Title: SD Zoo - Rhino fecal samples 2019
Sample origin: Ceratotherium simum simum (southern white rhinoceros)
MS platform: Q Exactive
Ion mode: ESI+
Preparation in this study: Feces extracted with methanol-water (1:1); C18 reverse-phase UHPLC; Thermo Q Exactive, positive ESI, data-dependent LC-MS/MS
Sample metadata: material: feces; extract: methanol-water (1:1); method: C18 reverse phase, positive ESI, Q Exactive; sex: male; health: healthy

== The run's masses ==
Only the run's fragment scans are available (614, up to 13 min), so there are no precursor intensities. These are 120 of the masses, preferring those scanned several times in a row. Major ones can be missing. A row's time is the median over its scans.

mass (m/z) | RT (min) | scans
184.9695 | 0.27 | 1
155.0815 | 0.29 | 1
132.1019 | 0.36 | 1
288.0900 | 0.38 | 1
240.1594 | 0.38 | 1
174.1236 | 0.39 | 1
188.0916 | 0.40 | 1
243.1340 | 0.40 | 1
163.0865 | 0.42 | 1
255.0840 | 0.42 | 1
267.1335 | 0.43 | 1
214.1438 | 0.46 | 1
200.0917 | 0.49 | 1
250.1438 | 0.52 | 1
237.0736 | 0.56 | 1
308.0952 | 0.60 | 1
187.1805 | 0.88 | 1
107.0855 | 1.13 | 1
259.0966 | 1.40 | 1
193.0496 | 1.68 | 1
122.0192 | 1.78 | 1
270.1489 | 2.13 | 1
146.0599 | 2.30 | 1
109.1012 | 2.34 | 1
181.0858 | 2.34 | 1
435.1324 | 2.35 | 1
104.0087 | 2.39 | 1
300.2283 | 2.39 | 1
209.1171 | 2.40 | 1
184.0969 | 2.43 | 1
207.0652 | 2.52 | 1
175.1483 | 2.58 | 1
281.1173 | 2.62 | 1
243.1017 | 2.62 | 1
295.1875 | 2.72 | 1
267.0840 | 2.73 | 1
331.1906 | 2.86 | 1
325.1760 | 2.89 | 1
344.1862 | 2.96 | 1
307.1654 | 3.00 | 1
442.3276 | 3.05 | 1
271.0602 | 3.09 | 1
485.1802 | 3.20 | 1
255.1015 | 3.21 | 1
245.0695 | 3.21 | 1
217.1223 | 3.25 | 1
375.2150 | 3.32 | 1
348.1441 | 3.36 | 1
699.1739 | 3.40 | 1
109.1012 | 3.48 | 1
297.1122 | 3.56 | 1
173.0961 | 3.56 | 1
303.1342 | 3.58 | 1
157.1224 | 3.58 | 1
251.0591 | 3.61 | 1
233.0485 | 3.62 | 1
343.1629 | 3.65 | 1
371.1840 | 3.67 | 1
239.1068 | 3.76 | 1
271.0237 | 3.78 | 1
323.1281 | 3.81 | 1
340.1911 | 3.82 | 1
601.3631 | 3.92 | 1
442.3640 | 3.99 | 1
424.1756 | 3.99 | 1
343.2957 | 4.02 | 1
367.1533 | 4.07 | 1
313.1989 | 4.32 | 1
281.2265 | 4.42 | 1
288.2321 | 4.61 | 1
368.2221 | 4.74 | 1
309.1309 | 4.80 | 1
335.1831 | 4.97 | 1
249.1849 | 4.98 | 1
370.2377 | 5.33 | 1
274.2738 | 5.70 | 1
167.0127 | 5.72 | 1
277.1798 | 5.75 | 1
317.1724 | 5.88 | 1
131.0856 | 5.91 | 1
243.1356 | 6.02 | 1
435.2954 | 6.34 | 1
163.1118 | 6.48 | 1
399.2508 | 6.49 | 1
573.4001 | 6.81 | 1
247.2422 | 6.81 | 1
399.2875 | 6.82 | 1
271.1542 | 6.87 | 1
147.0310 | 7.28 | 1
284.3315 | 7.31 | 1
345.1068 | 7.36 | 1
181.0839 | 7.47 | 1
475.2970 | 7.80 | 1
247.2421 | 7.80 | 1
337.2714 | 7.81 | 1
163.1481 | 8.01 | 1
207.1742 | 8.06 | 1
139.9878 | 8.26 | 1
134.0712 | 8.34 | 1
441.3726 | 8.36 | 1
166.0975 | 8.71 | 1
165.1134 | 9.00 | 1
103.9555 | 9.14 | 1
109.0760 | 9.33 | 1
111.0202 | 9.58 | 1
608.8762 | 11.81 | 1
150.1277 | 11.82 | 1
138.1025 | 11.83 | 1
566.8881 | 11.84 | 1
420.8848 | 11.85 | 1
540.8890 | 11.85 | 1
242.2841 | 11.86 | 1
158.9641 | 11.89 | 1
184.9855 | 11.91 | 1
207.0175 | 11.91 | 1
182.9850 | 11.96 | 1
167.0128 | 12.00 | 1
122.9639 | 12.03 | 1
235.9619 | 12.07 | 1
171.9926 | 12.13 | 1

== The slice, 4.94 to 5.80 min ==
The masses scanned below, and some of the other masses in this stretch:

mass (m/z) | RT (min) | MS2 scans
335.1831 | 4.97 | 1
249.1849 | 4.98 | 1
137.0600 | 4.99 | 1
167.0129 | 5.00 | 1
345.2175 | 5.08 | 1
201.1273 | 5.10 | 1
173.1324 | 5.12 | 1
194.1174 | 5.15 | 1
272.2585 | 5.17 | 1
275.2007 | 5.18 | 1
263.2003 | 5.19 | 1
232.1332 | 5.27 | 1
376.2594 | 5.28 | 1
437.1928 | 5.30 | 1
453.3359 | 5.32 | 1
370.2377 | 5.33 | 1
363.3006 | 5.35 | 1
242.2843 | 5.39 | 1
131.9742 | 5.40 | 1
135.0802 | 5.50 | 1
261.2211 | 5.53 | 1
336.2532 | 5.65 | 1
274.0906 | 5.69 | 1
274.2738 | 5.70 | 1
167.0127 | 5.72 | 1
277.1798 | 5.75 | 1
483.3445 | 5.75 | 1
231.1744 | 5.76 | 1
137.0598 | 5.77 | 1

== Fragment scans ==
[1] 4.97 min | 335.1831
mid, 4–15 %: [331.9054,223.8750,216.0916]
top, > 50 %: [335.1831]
Tentative composition C17H28NaO5+.

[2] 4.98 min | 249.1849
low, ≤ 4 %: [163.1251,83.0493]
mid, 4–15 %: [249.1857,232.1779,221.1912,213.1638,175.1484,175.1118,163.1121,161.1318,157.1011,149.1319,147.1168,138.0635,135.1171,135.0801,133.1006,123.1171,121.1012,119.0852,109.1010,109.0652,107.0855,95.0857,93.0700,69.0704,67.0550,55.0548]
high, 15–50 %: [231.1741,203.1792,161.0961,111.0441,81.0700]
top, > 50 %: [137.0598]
Ion formula C16H25O2+; adduct and structure open.
Annotated peaks: m/z 249.1857 C16H25O2+ precursor; m/z 231.1741 C16H23O+; m/z 213.1638 C16H21+; m/z 203.1792 C15H23+; m/z 175.1484 C13H19+; m/z 175.1118 C12H15O+; m/z 163.1121 C11H15O+; m/z 161.1318 C12H17+; m/z 161.0961 C11H13O+; m/z 149.1319 C11H17+; m/z 147.1168 C11H15+; m/z 137.0598 C8H9O2+; m/z 135.1171 C10H15+; m/z 135.0801 C9H11O+; m/z 133.1006 C10H13+; m/z 123.1171 C9H15+; m/z 121.1012 C9H13+; m/z 119.0852 C9H11+; m/z 111.0441 C6H7O2+; m/z 109.1010 C8H13+; m/z 109.0652 C7H9O+; m/z 107.0855 C8H11+; m/z 95.0857 C7H11+; m/z 93.0700 C7H9+; m/z 81.0700 C6H9+; m/z 69.0704 C5H9+; m/z 67.0550 C5H7+; m/z 55.0548 C4H7+

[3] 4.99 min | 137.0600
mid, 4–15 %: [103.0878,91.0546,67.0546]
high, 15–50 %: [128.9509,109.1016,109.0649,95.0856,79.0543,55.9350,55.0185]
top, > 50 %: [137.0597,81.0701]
Ion formula C8H9O2+; adduct and structure open.
Annotated peaks: m/z 137.0597 C8H9O2+ precursor; m/z 109.0649 C7H9O+; m/z 91.0546 C7H7+; m/z 81.0701 C6H9+; m/z 79.0543 C6H7+; m/z 67.0546 C5H7+; m/z 55.0185 C3H3O+

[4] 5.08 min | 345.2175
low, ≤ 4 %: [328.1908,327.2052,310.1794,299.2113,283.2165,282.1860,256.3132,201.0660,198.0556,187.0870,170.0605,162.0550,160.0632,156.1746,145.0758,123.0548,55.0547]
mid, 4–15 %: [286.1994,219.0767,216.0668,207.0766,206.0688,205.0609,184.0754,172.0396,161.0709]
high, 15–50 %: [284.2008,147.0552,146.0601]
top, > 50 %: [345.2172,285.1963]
Ion C20H29N2O3+, likely [M+H]+ of C20H28N2O3; structure open.
Annotated peaks: m/z 345.2172 C20H29N2O3+ precursor; m/z 285.1963 C18H25N2O+; m/z 284.2008 C19H26NO+; m/z 219.0767 C11H11N2O3+; m/z 207.0766 C10H11N2O3+; m/z 206.0688 C10H10N2O3+•; m/z 205.0609 C10H9N2O3+; m/z 184.0754 C12H10NO+; m/z 172.0396 C10H6NO2+; m/z 161.0709 C9H9N2O+; m/z 147.0552 C8H7N2O+; m/z 146.0601 C9H8NO+

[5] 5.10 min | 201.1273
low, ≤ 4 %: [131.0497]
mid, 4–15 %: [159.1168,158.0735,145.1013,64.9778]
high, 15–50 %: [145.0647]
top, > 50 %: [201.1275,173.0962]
Ion formula C14H17O+; adduct and structure open.
Annotated peaks: m/z 201.1275 C14H17O+ precursor; m/z 173.0962 C12H13O+; m/z 159.1168 C12H15+; m/z 145.1013 C11H13+; m/z 145.0647 C10H9O+; m/z 131.0497 C9H7O+

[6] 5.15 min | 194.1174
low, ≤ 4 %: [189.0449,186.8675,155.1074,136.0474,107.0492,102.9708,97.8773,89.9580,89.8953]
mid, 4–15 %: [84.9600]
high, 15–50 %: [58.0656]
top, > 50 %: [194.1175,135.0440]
Ion formula C11H16NO2+; adduct and structure open.
Annotated peaks: m/z 194.1175 C11H16NO2+ precursor; m/z 135.0440 C8H7O2+; m/z 58.0656 C3H8N+
Possible structures for C11H16NO2 [M]+ (probability): (4-carboxyphenyl)methyl-trimethylazanium, C[N+](C)(C)Cc1ccc(C(=O)O)cc1: 0.32; (3-carboxyphenyl)methyl-trimethylazanium, C[N+](C)(C)Cc1cccc(C(=O)O)c1: 0.05; something else: 0.63

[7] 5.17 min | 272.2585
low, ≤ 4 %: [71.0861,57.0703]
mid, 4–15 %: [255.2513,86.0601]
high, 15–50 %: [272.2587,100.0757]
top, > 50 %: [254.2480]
Ion C16H34NO2+, likely [M+H]+ of C16H33NO2; structure open.
Annotated peaks: m/z 272.2587 C16H34NO2+ precursor; m/z 254.2480 C16H32NO+; m/z 100.0757 C5H10NO+; m/z 86.0601 C4H8NO+
Possible structures for C16H33NO2 [M+H]+ (probability): CCCCCCCCCCCCN1CCOC(O)C1 (in silico): 0.11; something else: 0.89

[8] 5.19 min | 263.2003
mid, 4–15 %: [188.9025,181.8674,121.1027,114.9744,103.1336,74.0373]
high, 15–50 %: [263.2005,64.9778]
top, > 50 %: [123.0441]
Tentative composition C17H27O2+.
Annotated peaks: m/z 263.2005 C17H27O2+ precursor; m/z 123.0441 C7H7O2+

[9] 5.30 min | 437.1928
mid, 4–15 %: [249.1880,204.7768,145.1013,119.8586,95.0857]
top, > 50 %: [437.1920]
Tentatively Eplerenone, COC(=O)C1CC2=CC(=O)CCC2(C)C23OC2CC2(C)C(CCC24CCC(=O)O4)C13 (C24H30O6, [M+Na]+).

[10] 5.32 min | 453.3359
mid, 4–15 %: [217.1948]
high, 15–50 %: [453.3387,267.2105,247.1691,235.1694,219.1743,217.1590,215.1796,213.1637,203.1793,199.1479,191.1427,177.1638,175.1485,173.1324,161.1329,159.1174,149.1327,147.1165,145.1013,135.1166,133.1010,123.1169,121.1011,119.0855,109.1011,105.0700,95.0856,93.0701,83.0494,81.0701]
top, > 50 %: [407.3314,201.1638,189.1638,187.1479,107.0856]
Ion formula C30H45O3+; adduct and structure open. Likely class: Prenol lipids.
Annotated peaks: m/z 453.3387 C30H45O3+ precursor; m/z 407.3314 C29H43O+; m/z 267.2105 C20H27+; m/z 247.1691 C16H23O2+; m/z 235.1694 C15H23O2+; m/z 219.1743 C15H23O+; m/z 217.1948 C16H25+; m/z 217.1590 C15H21O+; m/z 215.1796 C16H23+; m/z 213.1637 C16H21+; m/z 203.1793 C15H23+; m/z 201.1638 C15H21+; m/z 199.1479 C15H19+; m/z 191.1427 C13H19O+; m/z 189.1638 C14H21+; m/z 187.1479 C14H19+; m/z 177.1638 C13H21+; m/z 175.1485 C13H19+; m/z 173.1324 C13H17+; m/z 161.1329 C12H17+; m/z 159.1174 C12H15+; m/z 149.1327 C11H17+; m/z 147.1165 C11H15+; m/z 145.1013 C11H13+; m/z 135.1166 C10H15+; m/z 133.1010 C10H13+; m/z 123.1169 C9H15+; m/z 121.1011 C9H13+; m/z 119.0855 C9H11+; m/z 109.1011 C8H13+; m/z 107.0856 C8H11+; m/z 105.0700 C8H9+; m/z 95.0856 C7H11+; m/z 93.0701 C7H9+; m/z 83.0494 C5H7O+; m/z 81.0701 C6H9+

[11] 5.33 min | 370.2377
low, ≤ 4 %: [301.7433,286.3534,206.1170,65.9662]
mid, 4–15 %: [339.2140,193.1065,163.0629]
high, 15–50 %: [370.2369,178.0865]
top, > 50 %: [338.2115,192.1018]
Ion C23H32NO3+, likely [M+H]+ of C23H31NO3; structure open.
Annotated peaks: m/z 370.2369 C23H32NO3+ precursor; m/z 338.2115 C22H28NO2+; m/z 192.1018 C11H14NO2+; m/z 178.0865 C10H12NO2+
Possible structures for C23H31NO3 [M+H]+ (probability): COc1c(C)[nH]c2c(c1=O)C(CCCCCc1ccccc1)CCC2OC: 0.19; COc1c(C)n(OC)c2c(c1=O)C(CCCCCc1ccccc1)CCC2: 0.06; something else: 0.75

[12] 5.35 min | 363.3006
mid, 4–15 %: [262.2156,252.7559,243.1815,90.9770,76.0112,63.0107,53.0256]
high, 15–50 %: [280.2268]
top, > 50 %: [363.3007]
Tentative composition C22H39N2O2+.
Annotated peaks: m/z 363.3007 C22H39N2O2+ precursor; m/z 280.2268 C17H30NO2+; m/z 63.0107 C4HN+•

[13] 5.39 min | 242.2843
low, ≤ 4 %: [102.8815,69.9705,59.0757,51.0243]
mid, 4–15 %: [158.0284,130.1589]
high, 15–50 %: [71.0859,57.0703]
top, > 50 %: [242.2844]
Ion formula C16H36N+; adduct and structure open. Likely class: Organonitrogen compounds.
Annotated peaks: m/z 242.2844 C16H36N+ precursor; m/z 130.1589 C8H20N+; m/z 71.0859 C5H11+; m/z 57.0703 C4H9+

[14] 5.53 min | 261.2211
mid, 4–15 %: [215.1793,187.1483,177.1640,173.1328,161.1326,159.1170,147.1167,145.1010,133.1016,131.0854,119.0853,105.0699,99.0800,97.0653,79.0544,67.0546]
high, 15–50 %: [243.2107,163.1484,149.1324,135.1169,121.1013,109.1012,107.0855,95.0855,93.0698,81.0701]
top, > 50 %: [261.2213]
Ion formula C18H29O+; adduct and structure open.
Annotated peaks: m/z 261.2213 C18H29O+ precursor; m/z 243.2107 C18H27+; m/z 215.1793 C16H23+; m/z 187.1483 C14H19+; m/z 177.1640 C13H21+; m/z 173.1328 C13H17+; m/z 163.1484 C12H19+; m/z 161.1326 C12H17+; m/z 159.1170 C12H15+; m/z 149.1324 C11H17+; m/z 147.1167 C11H15+; m/z 145.1010 C11H13+; m/z 135.1169 C10H15+; m/z 133.1016 C10H13+; m/z 131.0854 C10H11+; m/z 121.1013 C9H13+; m/z 119.0853 C9H11+; m/z 109.1012 C8H13+; m/z 107.0855 C8H11+; m/z 105.0699 C8H9+; m/z 99.0800 C6H11O+; m/z 97.0653 C6H9O+; m/z 95.0855 C7H11+; m/z 93.0698 C7H9+; m/z 81.0701 C6H9+; m/z 79.0544 C6H7+; m/z 67.0546 C5H7+

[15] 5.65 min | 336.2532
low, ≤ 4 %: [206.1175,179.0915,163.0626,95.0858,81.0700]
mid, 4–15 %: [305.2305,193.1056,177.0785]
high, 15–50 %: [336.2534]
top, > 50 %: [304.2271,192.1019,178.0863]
Ion C20H34NO3+, likely [M+H]+ of C20H33NO3; structure open.
Annotated peaks: m/z 336.2534 C20H34NO3+ precursor; m/z 304.2271 C19H30NO2+; m/z 192.1019 C11H14NO2+; m/z 178.0863 C10H12NO2+
Possible structures for C20H33NO3 [M+H]+ (probability): CCCCCCCCC1CCC(OC)c2[nH]c(C)c(OC)c(=O)c21: 0.19; CCCCCCCCC1CCCc2c1c(=O)c(OC)c(C)n2OC: 0.09; something else: 0.72

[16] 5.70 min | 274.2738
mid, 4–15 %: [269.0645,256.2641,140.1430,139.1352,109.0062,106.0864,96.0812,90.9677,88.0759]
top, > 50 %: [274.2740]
Ion formula C16H36NO2+; adduct and structure open.
Annotated peaks: m/z 274.2740 C16H36NO2+ precursor; m/z 256.2641 C16H34NO+

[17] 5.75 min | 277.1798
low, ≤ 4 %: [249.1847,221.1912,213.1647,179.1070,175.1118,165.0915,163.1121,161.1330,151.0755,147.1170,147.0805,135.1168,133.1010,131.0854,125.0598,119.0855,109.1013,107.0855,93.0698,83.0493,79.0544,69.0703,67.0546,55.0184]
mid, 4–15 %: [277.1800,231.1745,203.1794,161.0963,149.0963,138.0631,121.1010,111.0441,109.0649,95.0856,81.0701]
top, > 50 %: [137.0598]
Ion formula C17H25O3+; adduct and structure open.
Annotated peaks: m/z 277.1800 C17H25O3+ precursor; m/z 231.1745 C16H23O+; m/z 203.1794 C15H23+; m/z 161.0963 C11H13O+; m/z 149.0963 C10H13O+; m/z 137.0598 C8H9O2+; m/z 121.1010 C9H13+; m/z 111.0441 C6H7O2+; m/z 109.0649 C7H9O+; m/z 95.0856 C7H11+; m/z 81.0701 C6H9+

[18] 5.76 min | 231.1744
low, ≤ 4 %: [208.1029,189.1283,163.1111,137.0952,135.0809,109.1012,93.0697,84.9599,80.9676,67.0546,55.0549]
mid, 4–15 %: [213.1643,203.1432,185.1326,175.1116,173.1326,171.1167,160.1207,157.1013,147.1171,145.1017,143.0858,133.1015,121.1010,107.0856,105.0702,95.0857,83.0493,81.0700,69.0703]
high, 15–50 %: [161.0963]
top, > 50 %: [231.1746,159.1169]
Ion formula C16H23O+; adduct and structure open.
Annotated peaks: m/z 231.1746 C16H23O+ precursor; m/z 213.1643 C16H21+; m/z 203.1432 C14H19O+; m/z 189.1283 C13H17O+; m/z 185.1326 C14H17+; m/z 175.1116 C12H15O+; m/z 173.1326 C13H17+; m/z 171.1167 C13H15+; m/z 163.1111 C11H15O+; m/z 161.0963 C11H13O+; m/z 159.1169 C12H15+; m/z 157.1013 C12H13+; m/z 147.1171 C11H15+; m/z 145.1017 C11H13+; m/z 143.0858 C11H11+; m/z 137.0952 C9H13O+; m/z 135.0809 C9H11O+; m/z 133.1015 C10H13+; m/z 121.1010 C9H13+; m/z 109.1012 C8H13+; m/z 107.0856 C8H11+; m/z 105.0702 C8H9+; m/z 95.0857 C7H11+; m/z 93.0697 C7H9+; m/z 83.0493 C5H7O+; m/z 81.0700 C6H9+; m/z 69.0703 C5H9+; m/z 67.0546 C5H7+; m/z 55.0549 C4H7+

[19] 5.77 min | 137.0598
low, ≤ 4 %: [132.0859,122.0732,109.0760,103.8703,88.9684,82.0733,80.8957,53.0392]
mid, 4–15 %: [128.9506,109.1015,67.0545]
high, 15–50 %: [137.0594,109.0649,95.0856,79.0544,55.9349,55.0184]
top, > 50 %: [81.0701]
Ion formula C8H9O2+; adduct and structure open.
Annotated peaks: m/z 137.0594 C8H9O2+ precursor; m/z 109.0649 C7H9O+; m/z 81.0701 C6H9+; m/z 79.0544 C6H7+; m/z 67.0545 C5H7+; m/z 55.0184 C3H3O+

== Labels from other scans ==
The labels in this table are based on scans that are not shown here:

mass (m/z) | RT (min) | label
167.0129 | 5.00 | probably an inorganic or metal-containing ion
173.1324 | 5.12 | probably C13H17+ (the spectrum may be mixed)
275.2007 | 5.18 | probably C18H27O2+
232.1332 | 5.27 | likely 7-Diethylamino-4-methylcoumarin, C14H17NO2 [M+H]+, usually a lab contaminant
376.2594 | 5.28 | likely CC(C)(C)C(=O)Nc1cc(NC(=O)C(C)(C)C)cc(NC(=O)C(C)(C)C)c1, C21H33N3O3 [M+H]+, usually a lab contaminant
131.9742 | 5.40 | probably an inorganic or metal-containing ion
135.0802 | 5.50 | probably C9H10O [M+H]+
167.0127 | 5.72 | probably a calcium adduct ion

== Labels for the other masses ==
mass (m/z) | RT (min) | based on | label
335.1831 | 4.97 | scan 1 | tentatively C17H28NaO5+
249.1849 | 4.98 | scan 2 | C16H25O2+
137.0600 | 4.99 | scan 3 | C8H9O2+
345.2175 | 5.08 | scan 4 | probably C20H28N2O3 [M+H]+
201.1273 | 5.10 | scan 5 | C14H17O+
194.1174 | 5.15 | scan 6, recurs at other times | C11H16NO2+ (perhaps background, or a peak's tail)
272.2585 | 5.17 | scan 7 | probably C16H33NO2 [M+H]+
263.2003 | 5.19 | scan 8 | tentatively C17H27O2+
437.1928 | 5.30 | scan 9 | tentatively Eplerenone, C24H30O6 [M+Na]+
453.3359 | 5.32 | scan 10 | C30H45O3+
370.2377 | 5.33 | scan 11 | probably C23H31NO3 [M+H]+
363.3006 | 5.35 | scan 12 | tentatively C22H39N2O2+
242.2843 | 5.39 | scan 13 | C16H36N+
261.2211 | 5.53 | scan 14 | C18H29O+
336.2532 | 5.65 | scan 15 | probably C20H33NO3 [M+H]+
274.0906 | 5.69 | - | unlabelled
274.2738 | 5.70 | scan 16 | C16H36NO2+
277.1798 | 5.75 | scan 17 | C17H25O3+
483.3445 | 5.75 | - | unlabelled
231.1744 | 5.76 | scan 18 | C16H23O+
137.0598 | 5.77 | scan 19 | C8H9O2+